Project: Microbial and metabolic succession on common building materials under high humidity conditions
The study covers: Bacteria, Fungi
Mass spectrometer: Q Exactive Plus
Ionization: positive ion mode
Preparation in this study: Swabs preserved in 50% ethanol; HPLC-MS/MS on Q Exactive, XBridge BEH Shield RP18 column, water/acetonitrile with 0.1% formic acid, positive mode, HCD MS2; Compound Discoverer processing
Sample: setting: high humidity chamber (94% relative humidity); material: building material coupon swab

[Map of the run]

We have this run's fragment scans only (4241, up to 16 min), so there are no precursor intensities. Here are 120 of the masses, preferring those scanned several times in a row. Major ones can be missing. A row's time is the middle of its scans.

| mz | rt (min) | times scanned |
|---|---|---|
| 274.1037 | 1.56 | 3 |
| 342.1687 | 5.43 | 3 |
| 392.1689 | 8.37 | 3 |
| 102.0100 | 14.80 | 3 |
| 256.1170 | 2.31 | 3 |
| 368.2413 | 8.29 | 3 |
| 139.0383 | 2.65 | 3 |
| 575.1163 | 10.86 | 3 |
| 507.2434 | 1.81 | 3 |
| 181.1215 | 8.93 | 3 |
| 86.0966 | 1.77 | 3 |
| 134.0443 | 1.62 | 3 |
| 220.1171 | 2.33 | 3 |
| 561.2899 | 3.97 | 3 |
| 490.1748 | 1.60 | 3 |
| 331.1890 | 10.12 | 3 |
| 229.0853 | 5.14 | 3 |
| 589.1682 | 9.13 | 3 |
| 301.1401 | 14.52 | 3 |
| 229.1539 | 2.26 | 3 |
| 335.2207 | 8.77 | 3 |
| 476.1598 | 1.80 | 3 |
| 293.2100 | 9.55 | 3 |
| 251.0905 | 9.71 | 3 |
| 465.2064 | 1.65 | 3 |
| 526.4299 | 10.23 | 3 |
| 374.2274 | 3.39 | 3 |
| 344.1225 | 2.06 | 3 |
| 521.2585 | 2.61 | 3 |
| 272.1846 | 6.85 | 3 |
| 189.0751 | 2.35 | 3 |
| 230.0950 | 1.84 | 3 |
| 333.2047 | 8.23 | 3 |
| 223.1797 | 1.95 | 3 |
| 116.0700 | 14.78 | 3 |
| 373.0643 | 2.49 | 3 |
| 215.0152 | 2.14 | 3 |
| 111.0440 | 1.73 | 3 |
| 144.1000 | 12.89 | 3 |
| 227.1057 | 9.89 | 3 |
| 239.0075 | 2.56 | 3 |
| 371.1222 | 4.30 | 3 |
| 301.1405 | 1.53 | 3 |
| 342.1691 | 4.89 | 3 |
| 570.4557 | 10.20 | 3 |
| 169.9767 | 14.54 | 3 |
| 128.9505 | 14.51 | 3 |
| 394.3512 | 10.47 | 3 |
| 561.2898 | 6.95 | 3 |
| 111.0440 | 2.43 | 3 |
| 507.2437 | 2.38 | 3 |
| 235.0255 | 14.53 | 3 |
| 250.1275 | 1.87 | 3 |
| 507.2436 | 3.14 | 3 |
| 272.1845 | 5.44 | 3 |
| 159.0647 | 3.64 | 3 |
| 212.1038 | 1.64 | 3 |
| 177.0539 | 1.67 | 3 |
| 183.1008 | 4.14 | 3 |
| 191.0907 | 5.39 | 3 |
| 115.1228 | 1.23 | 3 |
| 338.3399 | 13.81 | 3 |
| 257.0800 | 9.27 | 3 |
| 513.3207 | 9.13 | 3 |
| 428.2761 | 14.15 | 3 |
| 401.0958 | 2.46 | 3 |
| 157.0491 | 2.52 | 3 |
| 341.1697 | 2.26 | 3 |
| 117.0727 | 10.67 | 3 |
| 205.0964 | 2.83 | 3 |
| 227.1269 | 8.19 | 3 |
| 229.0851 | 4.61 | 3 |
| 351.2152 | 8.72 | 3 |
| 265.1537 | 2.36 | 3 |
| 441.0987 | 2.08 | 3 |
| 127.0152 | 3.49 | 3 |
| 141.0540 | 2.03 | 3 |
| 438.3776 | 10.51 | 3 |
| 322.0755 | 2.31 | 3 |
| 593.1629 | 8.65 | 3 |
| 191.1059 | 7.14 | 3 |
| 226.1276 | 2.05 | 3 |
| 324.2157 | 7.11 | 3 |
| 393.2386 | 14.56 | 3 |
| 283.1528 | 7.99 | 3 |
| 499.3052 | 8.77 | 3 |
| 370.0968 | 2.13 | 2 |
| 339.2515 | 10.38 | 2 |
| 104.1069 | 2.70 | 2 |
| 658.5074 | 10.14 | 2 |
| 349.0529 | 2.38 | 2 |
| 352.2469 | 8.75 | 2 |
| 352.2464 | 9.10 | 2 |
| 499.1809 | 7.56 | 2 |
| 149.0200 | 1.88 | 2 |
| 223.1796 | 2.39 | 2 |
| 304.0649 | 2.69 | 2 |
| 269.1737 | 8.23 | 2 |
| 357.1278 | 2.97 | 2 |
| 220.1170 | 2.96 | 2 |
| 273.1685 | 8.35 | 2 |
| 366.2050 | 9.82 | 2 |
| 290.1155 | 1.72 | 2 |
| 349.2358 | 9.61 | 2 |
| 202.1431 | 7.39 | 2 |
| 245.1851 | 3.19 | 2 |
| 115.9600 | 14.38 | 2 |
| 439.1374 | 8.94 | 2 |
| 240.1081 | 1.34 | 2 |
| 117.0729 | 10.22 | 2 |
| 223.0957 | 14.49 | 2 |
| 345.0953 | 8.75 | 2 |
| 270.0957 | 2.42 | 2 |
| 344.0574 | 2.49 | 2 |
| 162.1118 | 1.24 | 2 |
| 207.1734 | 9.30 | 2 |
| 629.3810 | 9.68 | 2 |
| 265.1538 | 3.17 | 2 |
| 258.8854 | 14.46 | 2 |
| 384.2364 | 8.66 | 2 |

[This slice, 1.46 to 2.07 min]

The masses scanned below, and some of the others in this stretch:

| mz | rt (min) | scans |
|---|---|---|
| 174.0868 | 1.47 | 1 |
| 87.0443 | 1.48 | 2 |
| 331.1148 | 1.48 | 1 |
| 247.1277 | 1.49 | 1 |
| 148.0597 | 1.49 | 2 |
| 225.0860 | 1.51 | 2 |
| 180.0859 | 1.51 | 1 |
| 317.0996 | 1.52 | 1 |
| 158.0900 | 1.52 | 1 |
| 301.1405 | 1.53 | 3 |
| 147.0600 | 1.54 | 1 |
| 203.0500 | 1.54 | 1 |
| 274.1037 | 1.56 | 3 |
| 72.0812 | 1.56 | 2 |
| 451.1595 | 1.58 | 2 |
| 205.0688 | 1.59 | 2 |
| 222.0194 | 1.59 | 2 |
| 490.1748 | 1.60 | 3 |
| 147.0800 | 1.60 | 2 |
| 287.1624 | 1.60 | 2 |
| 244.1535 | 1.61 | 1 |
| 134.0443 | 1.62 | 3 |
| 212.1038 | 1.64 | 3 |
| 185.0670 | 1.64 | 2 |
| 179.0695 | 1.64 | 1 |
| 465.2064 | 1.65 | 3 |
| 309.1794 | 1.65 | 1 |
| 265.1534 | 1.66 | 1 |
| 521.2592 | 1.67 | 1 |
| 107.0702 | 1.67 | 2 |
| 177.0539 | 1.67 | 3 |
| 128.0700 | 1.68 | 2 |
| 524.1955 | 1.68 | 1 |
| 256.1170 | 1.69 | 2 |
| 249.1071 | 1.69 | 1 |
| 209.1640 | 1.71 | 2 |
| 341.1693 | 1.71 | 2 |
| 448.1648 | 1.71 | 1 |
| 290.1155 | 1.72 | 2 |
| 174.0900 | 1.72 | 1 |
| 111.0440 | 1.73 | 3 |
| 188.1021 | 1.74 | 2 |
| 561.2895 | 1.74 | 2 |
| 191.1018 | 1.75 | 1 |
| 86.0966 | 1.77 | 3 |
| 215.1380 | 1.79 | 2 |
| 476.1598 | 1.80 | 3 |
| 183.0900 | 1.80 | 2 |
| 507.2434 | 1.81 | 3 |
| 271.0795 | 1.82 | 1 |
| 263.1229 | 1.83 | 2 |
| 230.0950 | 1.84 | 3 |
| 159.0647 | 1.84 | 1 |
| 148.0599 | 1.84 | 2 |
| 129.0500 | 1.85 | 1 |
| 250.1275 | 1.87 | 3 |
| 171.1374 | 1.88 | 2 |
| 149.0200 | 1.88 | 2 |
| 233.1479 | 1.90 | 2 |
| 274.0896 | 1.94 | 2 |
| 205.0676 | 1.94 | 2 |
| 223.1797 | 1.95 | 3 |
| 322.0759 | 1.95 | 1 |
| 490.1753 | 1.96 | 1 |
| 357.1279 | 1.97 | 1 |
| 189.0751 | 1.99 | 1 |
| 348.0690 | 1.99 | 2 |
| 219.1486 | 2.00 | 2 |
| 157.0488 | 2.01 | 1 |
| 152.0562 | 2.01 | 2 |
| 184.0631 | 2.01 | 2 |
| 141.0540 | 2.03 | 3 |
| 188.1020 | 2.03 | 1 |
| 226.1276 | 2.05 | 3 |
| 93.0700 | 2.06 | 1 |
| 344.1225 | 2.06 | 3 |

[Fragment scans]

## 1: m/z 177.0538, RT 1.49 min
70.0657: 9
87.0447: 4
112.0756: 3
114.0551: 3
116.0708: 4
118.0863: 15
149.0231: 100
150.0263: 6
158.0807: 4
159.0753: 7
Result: [M+H-H2O]+ of C10H10O4; best candidate, uncertain: Monoethyl phthalate, CCOC(=O)c1ccccc1C(=O)O. A better scan would help confirm this. Confidence 0.63.
Candidates for C10H10O4 [M+H-H2O]+, with the chance of each:
  Monoethyl phthalate, CCOC(=O)c1ccccc1C(=O)O, p=0.63
  something else, p=0.37
Peaks:
  149.0231 C8H5O3+

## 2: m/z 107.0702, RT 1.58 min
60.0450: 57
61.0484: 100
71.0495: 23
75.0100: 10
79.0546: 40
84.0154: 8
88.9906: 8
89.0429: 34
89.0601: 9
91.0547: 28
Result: The ion is C4H11O3+. A better scan would help confirm this. Some main peaks are unassigned, so the spectrum may be mixed.

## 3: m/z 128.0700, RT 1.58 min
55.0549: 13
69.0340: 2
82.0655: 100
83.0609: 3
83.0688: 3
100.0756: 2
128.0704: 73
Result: The ion is C6H10NO2+. Confidence 1.00.
Peaks:
  55.0549 C4H7+
  82.0655 C5H8N+
  128.0704 precursor

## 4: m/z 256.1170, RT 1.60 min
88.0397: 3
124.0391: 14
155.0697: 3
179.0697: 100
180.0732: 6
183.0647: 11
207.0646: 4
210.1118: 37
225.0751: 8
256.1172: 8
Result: [M+H]+ of C12H17NO5; best candidate, uncertain: CNC(Cc1cc(OC)c(O)c(OC)c1)C(=O)O. Confidence 0.64. Class: Carboxylic acids and derivatives.
Candidates for C12H17NO5 [M+H]+, with the chance of each:
  CNC(Cc1cc(OC)c(O)c(OC)c1)C(=O)O, p=0.64
  something else, p=0.36
Peaks:
  124.0391 C6H6NO2+
  179.0697 C10H11O3+
  183.0647 C9H11O4+
  210.1118 C11H16NO3+
  225.0751 C11H13O5+
  256.1172 precursor

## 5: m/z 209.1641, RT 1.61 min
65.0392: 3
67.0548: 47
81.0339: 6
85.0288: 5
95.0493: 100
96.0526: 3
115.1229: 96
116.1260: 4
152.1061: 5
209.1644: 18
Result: Ion C12H21N2O+, likely [M+H]+ of C12H20N2O; structure open. Confidence 0.98.
Candidates for C12H20N2O [M+H]+, with the chance of each:
  1-(2,6-dimethylpiperazin-1-yl)hexa-2,4-dien-1-one, CC=CC=CC(=O)N1C(C)CNCC1C, p=0.14
  1-[(2R,5S)-2,5-dimethylpiperazin-1-yl]hexa-2,4-dien-1-one, CC=CC=CC(=O)N1CC(C)NCC1C, p=0.11
  1-(3,5-dimethylpiperazin-1-yl)hexa-2,4-dien-1-one, CC=CC=CC(=O)N1CC(C)NC(C)C1, p=0.04
  something else, p=0.71
Peaks:
  67.0548 C5H7+
  81.0339 C5H5O+
  95.0493 C6H7O+
  115.1229 C6H15N2+
  152.1061 C9H14NO+
  209.1644 precursor

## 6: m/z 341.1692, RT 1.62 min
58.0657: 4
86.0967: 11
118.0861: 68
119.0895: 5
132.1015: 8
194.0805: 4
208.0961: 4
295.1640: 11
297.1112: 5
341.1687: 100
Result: Tentative composition C16H25N2O6+. Confidence 0.87.
Peaks:
  58.0657 C3H8N+
  86.0967 C5H12N+
  118.0861 C5H12NO2+
  132.1015 C6H14NO2+
  194.0805 C10H12NO3+
  208.0961 C11H14NO3+
  295.1640 C15H23N2O4+
  341.1687 precursor

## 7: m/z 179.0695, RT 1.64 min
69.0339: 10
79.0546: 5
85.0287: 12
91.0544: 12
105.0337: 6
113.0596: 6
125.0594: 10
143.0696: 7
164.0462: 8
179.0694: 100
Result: Level 4: C10H11O3+.
Peaks:
  69.0339 C4H5O+
  79.0546 C6H7+
  85.0287 C4H5O2+
  91.0544 C7H7+
  105.0337 C7H5O+
  113.0596 C6H9O2+
  125.0594 C7H9O2+
  164.0462 C9H8O3+•
  179.0694 precursor

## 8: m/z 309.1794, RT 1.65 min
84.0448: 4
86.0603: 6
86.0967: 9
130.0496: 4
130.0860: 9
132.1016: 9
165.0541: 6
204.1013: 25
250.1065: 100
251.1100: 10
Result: Ion C16H25N2O4+, likely [M]+ of C16H25N2O4; structure open. Confidence 0.91. Class: Carboxylic acids and derivatives.
Candidates for C16H25N2O4 [M]+, with the chance of each:
  C[N+](C)(C)CCCC(=O)NC(Cc1ccc(O)cc1)C(=O)O (in silico), p=0.23
  something else, p=0.77
Peaks:
  84.0448 C4H6NO+
  86.0603 C4H8NO+
  86.0967 C5H12N+
  130.0860 C6H12NO2+
  132.1016 C6H14NO2+
  165.0541 C9H9O3+
  204.1013 C12H14NO2+
  250.1065 C13H16NO4+

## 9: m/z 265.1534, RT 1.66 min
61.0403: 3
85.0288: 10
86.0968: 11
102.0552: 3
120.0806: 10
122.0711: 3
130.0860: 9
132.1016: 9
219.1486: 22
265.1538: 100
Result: Ion C14H21N2O3+, likely [M+H]+ of C14H20N2O3; structure open. Confidence 0.84. Class: Carboxylic acids and derivatives.
Candidates for C14H20N2O3 [M+H]+, with the chance of each:
  CC(C)C(NC(=O)CNCc1ccccc1)C(=O)O, p=0.22
  something else, p=0.78
Peaks:
  85.0288 C4H5O2+
  86.0968 C5H12N+
  102.0552 C4H8NO2+
  120.0806 C8H10N+
  130.0860 C6H12NO2+
  132.1016 C6H14NO2+
  219.1486 C13H19N2O+
  265.1538 precursor

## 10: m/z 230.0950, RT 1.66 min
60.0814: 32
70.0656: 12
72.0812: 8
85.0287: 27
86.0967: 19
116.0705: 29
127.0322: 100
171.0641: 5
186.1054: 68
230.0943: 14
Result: The ion is C9H16N3O2S+. Confidence 1.00. Class: Carboxylic acids and derivatives.
Peaks:
  60.0814 C3H10N+
  70.0656 C4H8N+
  72.0812 C4H10N+
  85.0287 C4H5O2+
  86.0967 C5H12N+
  116.0705 C5H10NO2+
  127.0322 C5H7N2S+
  186.1054 C8H16N3S+
  230.0943 precursor

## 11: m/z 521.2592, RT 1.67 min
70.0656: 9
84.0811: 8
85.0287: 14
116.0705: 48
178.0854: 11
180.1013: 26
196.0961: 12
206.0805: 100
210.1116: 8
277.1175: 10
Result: Small ions: 116.0705 C5H10NO2+, 85.0287 C4H5O2+, 84.0811 C5H10N+, 70.0656 C4H8N+.

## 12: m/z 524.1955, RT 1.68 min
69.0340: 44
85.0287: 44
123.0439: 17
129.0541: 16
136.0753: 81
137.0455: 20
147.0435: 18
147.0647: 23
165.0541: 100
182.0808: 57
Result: Level 4: C21H34NO14+.
Peaks:
  69.0340 C4H5O+
  85.0287 C4H5O2+
  123.0439 C7H7O2+
  129.0541 C6H9O3+
  147.0435 C9H7O2+
  147.0647 C6H11O4+
  165.0541 C9H9O3+
  182.0808 C9H12NO3+

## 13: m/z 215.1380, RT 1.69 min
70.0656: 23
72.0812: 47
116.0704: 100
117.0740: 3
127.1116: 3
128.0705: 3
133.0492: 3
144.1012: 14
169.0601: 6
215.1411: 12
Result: C10H18N2O3, seen as [M+H]+. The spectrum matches Valylproline, CC(C)C(N)C(=O)N1CCCC1C(=O)O (MSI level 2). Compound class: Carboxylic acids and derivatives.
Peaks:
  70.0656 C4H8N+ pyrrolinium (proline/pyrrolidine immonium)
  72.0812 C4H10N+ valine immonium
  116.0704 C5H10NO2+ from *N1CCCC1C(=O)O
  215.1411 precursor

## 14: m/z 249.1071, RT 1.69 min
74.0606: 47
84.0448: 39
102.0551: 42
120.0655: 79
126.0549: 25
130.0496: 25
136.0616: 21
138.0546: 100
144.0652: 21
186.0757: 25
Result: Tentatively gamma-glutamylthreonine, CC(O)C(NC(=O)CCC(N)C(=O)O)C(=O)O or a related isomer (C9H16N2O6, [M+H]+). Confidence 0.50. Class: Carboxylic acids and derivatives.
Candidates for C9H16N2O6 [M+H]+, with the chance of each:
  gamma-glutamylthreonine, CC(O)C(NC(=O)CCC(N)C(=O)O)C(=O)O, p=0.35
  something else, p=0.65
Peaks:
  74.0606 C3H8NO+
  84.0448 C4H6NO+
  102.0551 C4H8NO2+
  120.0655 C4H10NO3+
  126.0549 C6H8NO2+
  130.0496 C5H8NO3+
  138.0546 C7H8NO2+
  144.0652 C6H10NO3+
  186.0757 C8H12NO4+

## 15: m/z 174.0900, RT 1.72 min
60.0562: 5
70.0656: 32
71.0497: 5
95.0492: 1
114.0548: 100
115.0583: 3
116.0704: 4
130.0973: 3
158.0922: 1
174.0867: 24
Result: Small ions: 70.0656 C4H8N+.

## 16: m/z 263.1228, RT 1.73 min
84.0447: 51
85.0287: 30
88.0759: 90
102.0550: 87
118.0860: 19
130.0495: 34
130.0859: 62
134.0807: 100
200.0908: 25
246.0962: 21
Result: Ion C10H19N2O6+, likely [M+H]+ of C10H18N2O6; structure open. Confidence 0.95. Class: Carboxylic acids and derivatives.
Candidates for C10H18N2O6 [M+H]+, with the chance of each:
  COCCC(NC(=O)CCC(N)C(=O)O)C(=O)O (in silico), p=0.21
  something else, p=0.79
Peaks:
  84.0447 C4H6NO+
  85.0287 C4H5O2+
  88.0759 C4H10NO+
  102.0550 C4H8NO2+
  118.0860 C5H12NO2+
  130.0495 C5H8NO3+
  130.0859 C6H12NO2+
  134.0807 C5H12NO3+
  200.0908 C9H14NO4+
  246.0962 C10H16NO6+

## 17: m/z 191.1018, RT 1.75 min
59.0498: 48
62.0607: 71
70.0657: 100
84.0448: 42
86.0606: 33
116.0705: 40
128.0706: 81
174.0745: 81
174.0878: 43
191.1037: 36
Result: Ion C7H15N2O4+, likely [M+H]+ of C7H14N2O4; structure open. Confidence 0.94. Class: Carboxylic acids and derivatives.
Candidates for C7H14N2O4 [M+H]+, with the chance of each:
  n5-(2-hydroxyethyl)-l-glutamine, NC(CCC(=O)NCCO)C(=O)O, p=0.07
  2-amino-5-(2-aminoethoxy)-5-oxopentanoic acid, NCCOC(=O)CCC(N)C(=O)O, p=0.06
  something else, p=0.87
Peaks:
  59.0498 C3H7O+
  62.0607 C2H8NO+
  70.0657 C4H8N+
  84.0448 C4H6NO+
  86.0606 C4H8NO+
  116.0705 C5H10NO2+
  128.0706 C6H10NO2+
  191.1037 precursor

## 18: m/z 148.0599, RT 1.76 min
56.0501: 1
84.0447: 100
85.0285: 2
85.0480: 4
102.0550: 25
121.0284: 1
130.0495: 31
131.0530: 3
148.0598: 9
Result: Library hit: glutamic acid; C5H9NO4; [M+H]+; C(N)(CCC(=O)O)C(=O)O. Class: Organic acids and derivatives > Carboxylic acids and derivatives.
Peaks:
  56.0501 C3H6N+
  84.0447 C4H6NO+
  85.0285 C4H5O2+
  102.0550 C4H8NO2+
  130.0495 C5H8NO3+
  148.0598 precursor

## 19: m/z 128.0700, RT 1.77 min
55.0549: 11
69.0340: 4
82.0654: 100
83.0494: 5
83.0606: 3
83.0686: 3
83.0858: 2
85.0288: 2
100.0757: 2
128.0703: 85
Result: The ion is C6H10NO2+. Confidence 1.00.
Peaks:
  55.0549 C4H7+
  69.0340 C4H5O+
  82.0654 C5H8N+
  83.0494 C5H7O+
  128.0703 precursor

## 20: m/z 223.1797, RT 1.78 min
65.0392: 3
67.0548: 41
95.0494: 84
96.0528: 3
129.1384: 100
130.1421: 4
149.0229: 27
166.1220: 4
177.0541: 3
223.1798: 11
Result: Ion C13H23N2O+, likely [M+H]+ of C13H22N2O; structure open. Confidence 0.99.
Candidates for C13H22N2O [M+H]+, with the chance of each:
  Nigragillin, CC=CC=CC(=O)N1CC(C)N(C)CC1C, p=0.28
  1-(2,4,6-trimethylpiperazin-1-yl)hexa-2,4-dien-1-one, CC=CC=CC(=O)N1C(C)CN(C)CC1C, p=0.10
  something else, p=0.62
Peaks:
  67.0548 C5H7+
  95.0494 C6H7O+
  129.1384 C7H17N2+
  223.1798 precursor

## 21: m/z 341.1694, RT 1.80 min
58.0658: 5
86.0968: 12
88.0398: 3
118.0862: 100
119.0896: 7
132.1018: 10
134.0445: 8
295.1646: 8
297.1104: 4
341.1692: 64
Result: Tentative composition C16H25N2O6+. Confidence 0.87.
Peaks:
  58.0658 C3H8N+
  86.0968 C5H12N+
  118.0862 C5H12NO2+
  132.1018 C6H14NO2+
  134.0445 C4H8NO4+
  295.1646 C15H23N2O4+
  341.1692 precursor

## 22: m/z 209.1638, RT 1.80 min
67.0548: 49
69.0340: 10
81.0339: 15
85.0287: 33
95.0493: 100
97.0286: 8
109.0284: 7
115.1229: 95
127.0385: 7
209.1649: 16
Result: Ion C12H21N2O+, likely [M+H]+ of C12H20N2O; structure open. Confidence 0.95.
Candidates for C12H20N2O [M+H]+, with the chance of each:
  1-(2,6-dimethylpiperazin-1-yl)hexa-2,4-dien-1-one, CC=CC=CC(=O)N1C(C)CNCC1C, p=0.14
  1-[(2R,5S)-2,5-dimethylpiperazin-1-yl]hexa-2,4-dien-1-one, CC=CC=CC(=O)N1CC(C)NCC1C, p=0.11
  1-(3,5-dimethylpiperazin-1-yl)hexa-2,4-dien-1-one, CC=CC=CC(=O)N1CC(C)NC(C)C1, p=0.04
  something else, p=0.71
Peaks:
  67.0548 C5H7+
  69.0340 C4H5O+
  81.0339 C5H5O+
  95.0493 C6H7O+
  115.1229 C6H15N2+
  209.1649 precursor

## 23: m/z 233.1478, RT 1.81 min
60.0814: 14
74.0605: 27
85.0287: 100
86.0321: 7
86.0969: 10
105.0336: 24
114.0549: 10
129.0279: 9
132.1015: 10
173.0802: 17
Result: Ion C10H21N2O4+, likely [M+H]+ of C10H20N2O4; structure open. Confidence 0.95. Class: Carboxylic acids and derivatives.
Peaks:
  60.0814 C3H10N+
  74.0605 C3H8NO+
  85.0287 C4H5O2+
  86.0969 C5H12N+
  105.0336 C7H5O+
  114.0549 C5H8NO2+
  132.1015 C6H14NO2+
  173.0802 C8H13O4+

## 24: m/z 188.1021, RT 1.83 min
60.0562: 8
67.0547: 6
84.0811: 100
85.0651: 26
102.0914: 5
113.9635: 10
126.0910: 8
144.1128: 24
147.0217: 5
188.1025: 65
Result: The ion is C7H14N3O3+. Confidence 1.00. Class: Carboxylic acids and derivatives.
Candidates for C7H13N3O3 [M+H]+, with the chance of each:
  5-guanidino-3-methyl-2-oxopentanoic acid, CC(CCNC(=N)N)C(=O)C(=O)O, p=0.16
  6-(diaminomethylideneamino)-2-oxohexanoic acid, NC(N)=NCCCCC(=O)C(=O)O, p=0.11
  something else, p=0.73
Peaks:
  67.0547 C5H7+
  84.0811 C5H10N+
  85.0651 C5H9O+
  102.0914 C5H12NO+
  144.1128 C6H14N3O+
  188.1025 precursor

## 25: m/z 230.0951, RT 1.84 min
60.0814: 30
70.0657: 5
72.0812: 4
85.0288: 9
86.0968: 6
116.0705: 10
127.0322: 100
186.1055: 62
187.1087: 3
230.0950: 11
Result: The ion is C9H16N3O2S+. Confidence 1.00. Class: Carboxylic acids and derivatives.
Peaks:
  60.0814 C3H10N+
  70.0657 C4H8N+
  85.0288 C4H5O2+
  86.0968 C5H12N+
  116.0705 C5H10NO2+
  127.0322 C5H7N2S+
  186.1055 C8H16N3S+
  230.0950 precursor

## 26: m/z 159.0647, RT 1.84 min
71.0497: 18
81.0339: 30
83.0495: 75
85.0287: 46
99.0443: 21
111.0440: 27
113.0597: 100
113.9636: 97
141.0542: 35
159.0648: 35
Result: Ion C7H11O4+, likely [M+H]+ of C7H10O4; structure open. Confidence 0.97.
Peaks:
  71.0497 C4H7O+
  81.0339 C5H5O+
  83.0495 C5H7O+
  85.0287 C4H5O2+
  99.0443 C5H7O2+
  111.0440 C6H7O2+
  113.0597 C6H9O2+
  141.0542 C7H9O3+
  159.0648 precursor

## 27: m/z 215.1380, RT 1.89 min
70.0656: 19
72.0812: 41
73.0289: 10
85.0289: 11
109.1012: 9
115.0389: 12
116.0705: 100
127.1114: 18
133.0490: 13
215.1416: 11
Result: Formula C10H18N2O3, ion [M+H]+. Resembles Valylproline (CC(C)C(N)C(=O)N1CCCC1C(=O)O) but not peak for peak; possibly an isomer. (Organic acids and derivatives > Carboxylic acids and derivatives).
Peaks:
  70.0656 C4H8N+
  72.0812 C4H10N+
  116.0705 C5H10NO2+

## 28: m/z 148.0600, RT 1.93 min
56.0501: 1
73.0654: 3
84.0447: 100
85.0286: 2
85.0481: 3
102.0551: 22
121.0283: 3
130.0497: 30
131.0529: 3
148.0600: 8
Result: [M+H]+, C5H9NO4, O=C(O)CCC(N)C(=O)O, glutamic acid [level 2]. (Carboxylic acids and derivatives).
Peaks:
  56.0501 C3H6N+
  84.0447 C4H6NO+
  85.0286 C4H5O2+
  102.0551 C4H8NO2+
  130.0497 C5H8NO3+
  148.0600 precursor

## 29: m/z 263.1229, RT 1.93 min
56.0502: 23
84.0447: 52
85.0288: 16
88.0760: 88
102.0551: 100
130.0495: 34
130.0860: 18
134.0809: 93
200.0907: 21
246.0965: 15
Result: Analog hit: Gamma-Glutamylalanine | CC(NC(=O)CCC(N)C(=O)O)C(=O)O | [M+H]+ | delta +44.0262 | +C2H4O. 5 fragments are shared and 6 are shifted. So [M+H]+ of C10H18N2O6. The link is tentative.
Peaks:
  56.0502 C3H6N+
  84.0447 C4H6NO+
  85.0288 C4H5O2+
  88.0760 C4H10NO+
  102.0551 C4H8NO2+
  130.0495 C5H8NO3+
  134.0809 C5H12NO3+
  200.0907 C9H14NO4+
  246.0965 C10H16NO6+

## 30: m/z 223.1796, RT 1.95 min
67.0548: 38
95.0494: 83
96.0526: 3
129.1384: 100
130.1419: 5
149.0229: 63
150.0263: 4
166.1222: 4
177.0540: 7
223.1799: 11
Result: Ion C13H23N2O+, likely [M+H]+ of C13H22N2O; structure open. Confidence 0.99.
Candidates for C13H22N2O [M+H]+, with the chance of each:
  Nigragillin, CC=CC=CC(=O)N1CC(C)N(C)CC1C, p=0.28
  1-(2,4,6-trimethylpiperazin-1-yl)hexa-2,4-dien-1-one, CC=CC=CC(=O)N1C(C)CN(C)CC1C, p=0.10
  something else, p=0.62
Peaks:
  67.0548 C5H7+
  95.0494 C6H7O+
  129.1384 C7H17N2+
  166.1222 C10H16NO+
  223.1799 precursor

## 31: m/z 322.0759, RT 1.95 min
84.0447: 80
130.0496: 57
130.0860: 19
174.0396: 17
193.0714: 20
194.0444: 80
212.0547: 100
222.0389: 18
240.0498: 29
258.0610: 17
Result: Ion C11H16NO10+, likely [M+H]+ of C11H15NO10; structure open. Confidence 0.98. Class: Carboxylic acids and derivatives.
Peaks:
  84.0447 C4H6NO+
  130.0496 C5H8NO3+
  130.0860 C6H12NO2+
  174.0396 C6H8NO5+
  193.0714 C7H13O6+
  194.0444 C9H8NO4+
  212.0547 C9H10NO5+
  222.0389 C10H8NO5+
  240.0498 C10H10NO6+
  258.0610 C10H12NO7+

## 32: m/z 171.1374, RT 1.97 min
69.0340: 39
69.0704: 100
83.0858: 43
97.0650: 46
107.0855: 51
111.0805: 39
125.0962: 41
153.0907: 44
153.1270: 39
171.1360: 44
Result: The ion is C10H19O2+. Confidence 1.00.
Peaks:
  69.0340 C4H5O+
  69.0704 C5H9+
  83.0858 C6H11+
  97.0650 C6H9O+
  107.0855 C8H11+
  111.0805 C7H11O+
  125.0962 C8H13O+
  153.1270 C10H17O+
  171.1360 precursor

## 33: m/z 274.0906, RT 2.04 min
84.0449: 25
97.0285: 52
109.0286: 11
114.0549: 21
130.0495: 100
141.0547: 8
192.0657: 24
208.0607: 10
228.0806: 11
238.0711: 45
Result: Tentative composition C11H16NO7+. Confidence 0.79.
Peaks:
  84.0449 C4H6NO+
  97.0285 C5H5O2+
  109.0286 C6H5O2+
  114.0549 C5H8NO2+
  130.0495 C5H8NO3+
  141.0547 C7H9O3+
  192.0657 C10H10NO3+
  208.0607 C10H10NO4+
  238.0711 C11H12NO5+

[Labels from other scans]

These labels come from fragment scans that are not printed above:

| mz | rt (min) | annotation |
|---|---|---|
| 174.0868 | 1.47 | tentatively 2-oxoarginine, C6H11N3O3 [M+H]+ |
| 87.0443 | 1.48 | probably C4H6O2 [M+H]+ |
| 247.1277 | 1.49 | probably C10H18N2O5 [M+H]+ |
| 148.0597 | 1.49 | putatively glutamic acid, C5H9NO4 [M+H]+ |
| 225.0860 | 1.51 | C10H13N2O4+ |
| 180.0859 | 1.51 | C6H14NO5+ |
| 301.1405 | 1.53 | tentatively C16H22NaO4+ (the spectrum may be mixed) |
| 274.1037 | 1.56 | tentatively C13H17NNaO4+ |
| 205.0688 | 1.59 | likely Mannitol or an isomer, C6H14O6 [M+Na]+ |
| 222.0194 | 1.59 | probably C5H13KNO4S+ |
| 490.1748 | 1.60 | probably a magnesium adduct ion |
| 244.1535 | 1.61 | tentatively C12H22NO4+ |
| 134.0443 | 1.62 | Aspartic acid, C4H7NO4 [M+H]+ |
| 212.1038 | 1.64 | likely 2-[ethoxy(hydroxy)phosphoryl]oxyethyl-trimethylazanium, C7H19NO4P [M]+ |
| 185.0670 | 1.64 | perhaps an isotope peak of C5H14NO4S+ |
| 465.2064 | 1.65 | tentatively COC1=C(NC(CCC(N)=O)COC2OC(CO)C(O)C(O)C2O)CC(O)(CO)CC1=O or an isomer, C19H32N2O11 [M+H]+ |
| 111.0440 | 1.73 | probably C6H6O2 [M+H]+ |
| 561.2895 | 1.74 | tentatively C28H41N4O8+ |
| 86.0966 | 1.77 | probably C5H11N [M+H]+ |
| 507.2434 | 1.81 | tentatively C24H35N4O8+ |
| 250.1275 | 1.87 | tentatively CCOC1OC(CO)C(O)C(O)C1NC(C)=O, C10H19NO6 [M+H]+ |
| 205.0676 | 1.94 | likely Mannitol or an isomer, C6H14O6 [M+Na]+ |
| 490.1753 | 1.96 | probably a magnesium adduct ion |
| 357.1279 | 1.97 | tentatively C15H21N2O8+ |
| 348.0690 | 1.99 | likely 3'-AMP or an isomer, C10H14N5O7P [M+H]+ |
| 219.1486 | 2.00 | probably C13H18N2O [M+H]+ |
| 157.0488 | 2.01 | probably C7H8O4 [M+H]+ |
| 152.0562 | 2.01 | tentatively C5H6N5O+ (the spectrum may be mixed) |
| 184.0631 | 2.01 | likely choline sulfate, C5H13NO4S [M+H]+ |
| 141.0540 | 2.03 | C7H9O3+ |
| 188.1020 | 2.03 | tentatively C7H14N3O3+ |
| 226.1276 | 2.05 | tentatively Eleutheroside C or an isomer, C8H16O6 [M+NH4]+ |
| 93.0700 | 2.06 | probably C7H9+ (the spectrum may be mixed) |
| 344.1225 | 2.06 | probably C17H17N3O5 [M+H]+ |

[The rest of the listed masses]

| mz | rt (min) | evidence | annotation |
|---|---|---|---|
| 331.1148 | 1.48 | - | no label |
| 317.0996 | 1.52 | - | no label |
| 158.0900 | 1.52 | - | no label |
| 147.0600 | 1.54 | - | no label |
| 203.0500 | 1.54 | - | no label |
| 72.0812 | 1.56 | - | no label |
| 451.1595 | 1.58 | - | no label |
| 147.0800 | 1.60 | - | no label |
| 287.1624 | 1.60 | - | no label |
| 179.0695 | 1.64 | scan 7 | C10H11O3+ |
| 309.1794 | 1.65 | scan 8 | probably C16H25N2O4 [M]+ |
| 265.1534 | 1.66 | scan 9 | probably C14H20N2O3 [M+H]+ |
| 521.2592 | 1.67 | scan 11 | no label |
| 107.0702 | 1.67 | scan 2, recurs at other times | probably C4H11O3+ (the spectrum may be mixed) (perhaps background, or a peak's tail) |
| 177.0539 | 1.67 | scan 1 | tentatively Monoethyl phthalate, C10H10O4 [M+H-H2O]+, usually a lab contaminant |
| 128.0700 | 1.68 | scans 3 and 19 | C6H10NO2+ |
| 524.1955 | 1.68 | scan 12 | C21H34NO14+ |
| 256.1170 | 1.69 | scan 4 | tentatively CNC(Cc1cc(OC)c(O)c(OC)c1)C(=O)O, C12H17NO5 [M+H]+ |
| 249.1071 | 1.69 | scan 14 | tentatively gamma-glutamylthreonine or an isomer, C9H16N2O6 [M+H]+ |
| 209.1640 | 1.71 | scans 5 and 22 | probably C12H20N2O [M+H]+ |
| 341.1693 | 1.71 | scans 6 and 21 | tentatively C16H25N2O6+ |
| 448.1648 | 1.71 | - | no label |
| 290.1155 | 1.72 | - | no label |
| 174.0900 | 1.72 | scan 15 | no label |
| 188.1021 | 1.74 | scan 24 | C7H14N3O3+ |
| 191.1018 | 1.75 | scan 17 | probably C7H14N2O4 [M+H]+ |
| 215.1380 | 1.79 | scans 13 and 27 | putatively Valylproline, C10H18N2O3 [M+H]+ |
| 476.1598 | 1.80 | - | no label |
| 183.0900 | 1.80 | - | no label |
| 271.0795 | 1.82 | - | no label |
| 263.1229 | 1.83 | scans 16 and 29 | probably C10H18N2O6 [M+H]+ |
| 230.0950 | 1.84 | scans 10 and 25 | C9H16N3O2S+ |
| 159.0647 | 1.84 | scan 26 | probably C7H10O4 [M+H]+ |
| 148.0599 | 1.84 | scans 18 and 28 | putatively glutamic acid, C5H9NO4 [M+H]+ |
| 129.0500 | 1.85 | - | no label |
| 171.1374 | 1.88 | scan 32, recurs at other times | C10H19O2+ (perhaps background, or a peak's tail) |
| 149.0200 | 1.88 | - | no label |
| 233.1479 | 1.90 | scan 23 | probably C10H20N2O4 [M+H]+ |
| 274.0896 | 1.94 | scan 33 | tentatively C11H16NO7+ |
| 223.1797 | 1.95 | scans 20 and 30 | probably C13H22N2O [M+H]+ |
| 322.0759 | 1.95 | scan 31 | probably C11H15NO10 [M+H]+ |
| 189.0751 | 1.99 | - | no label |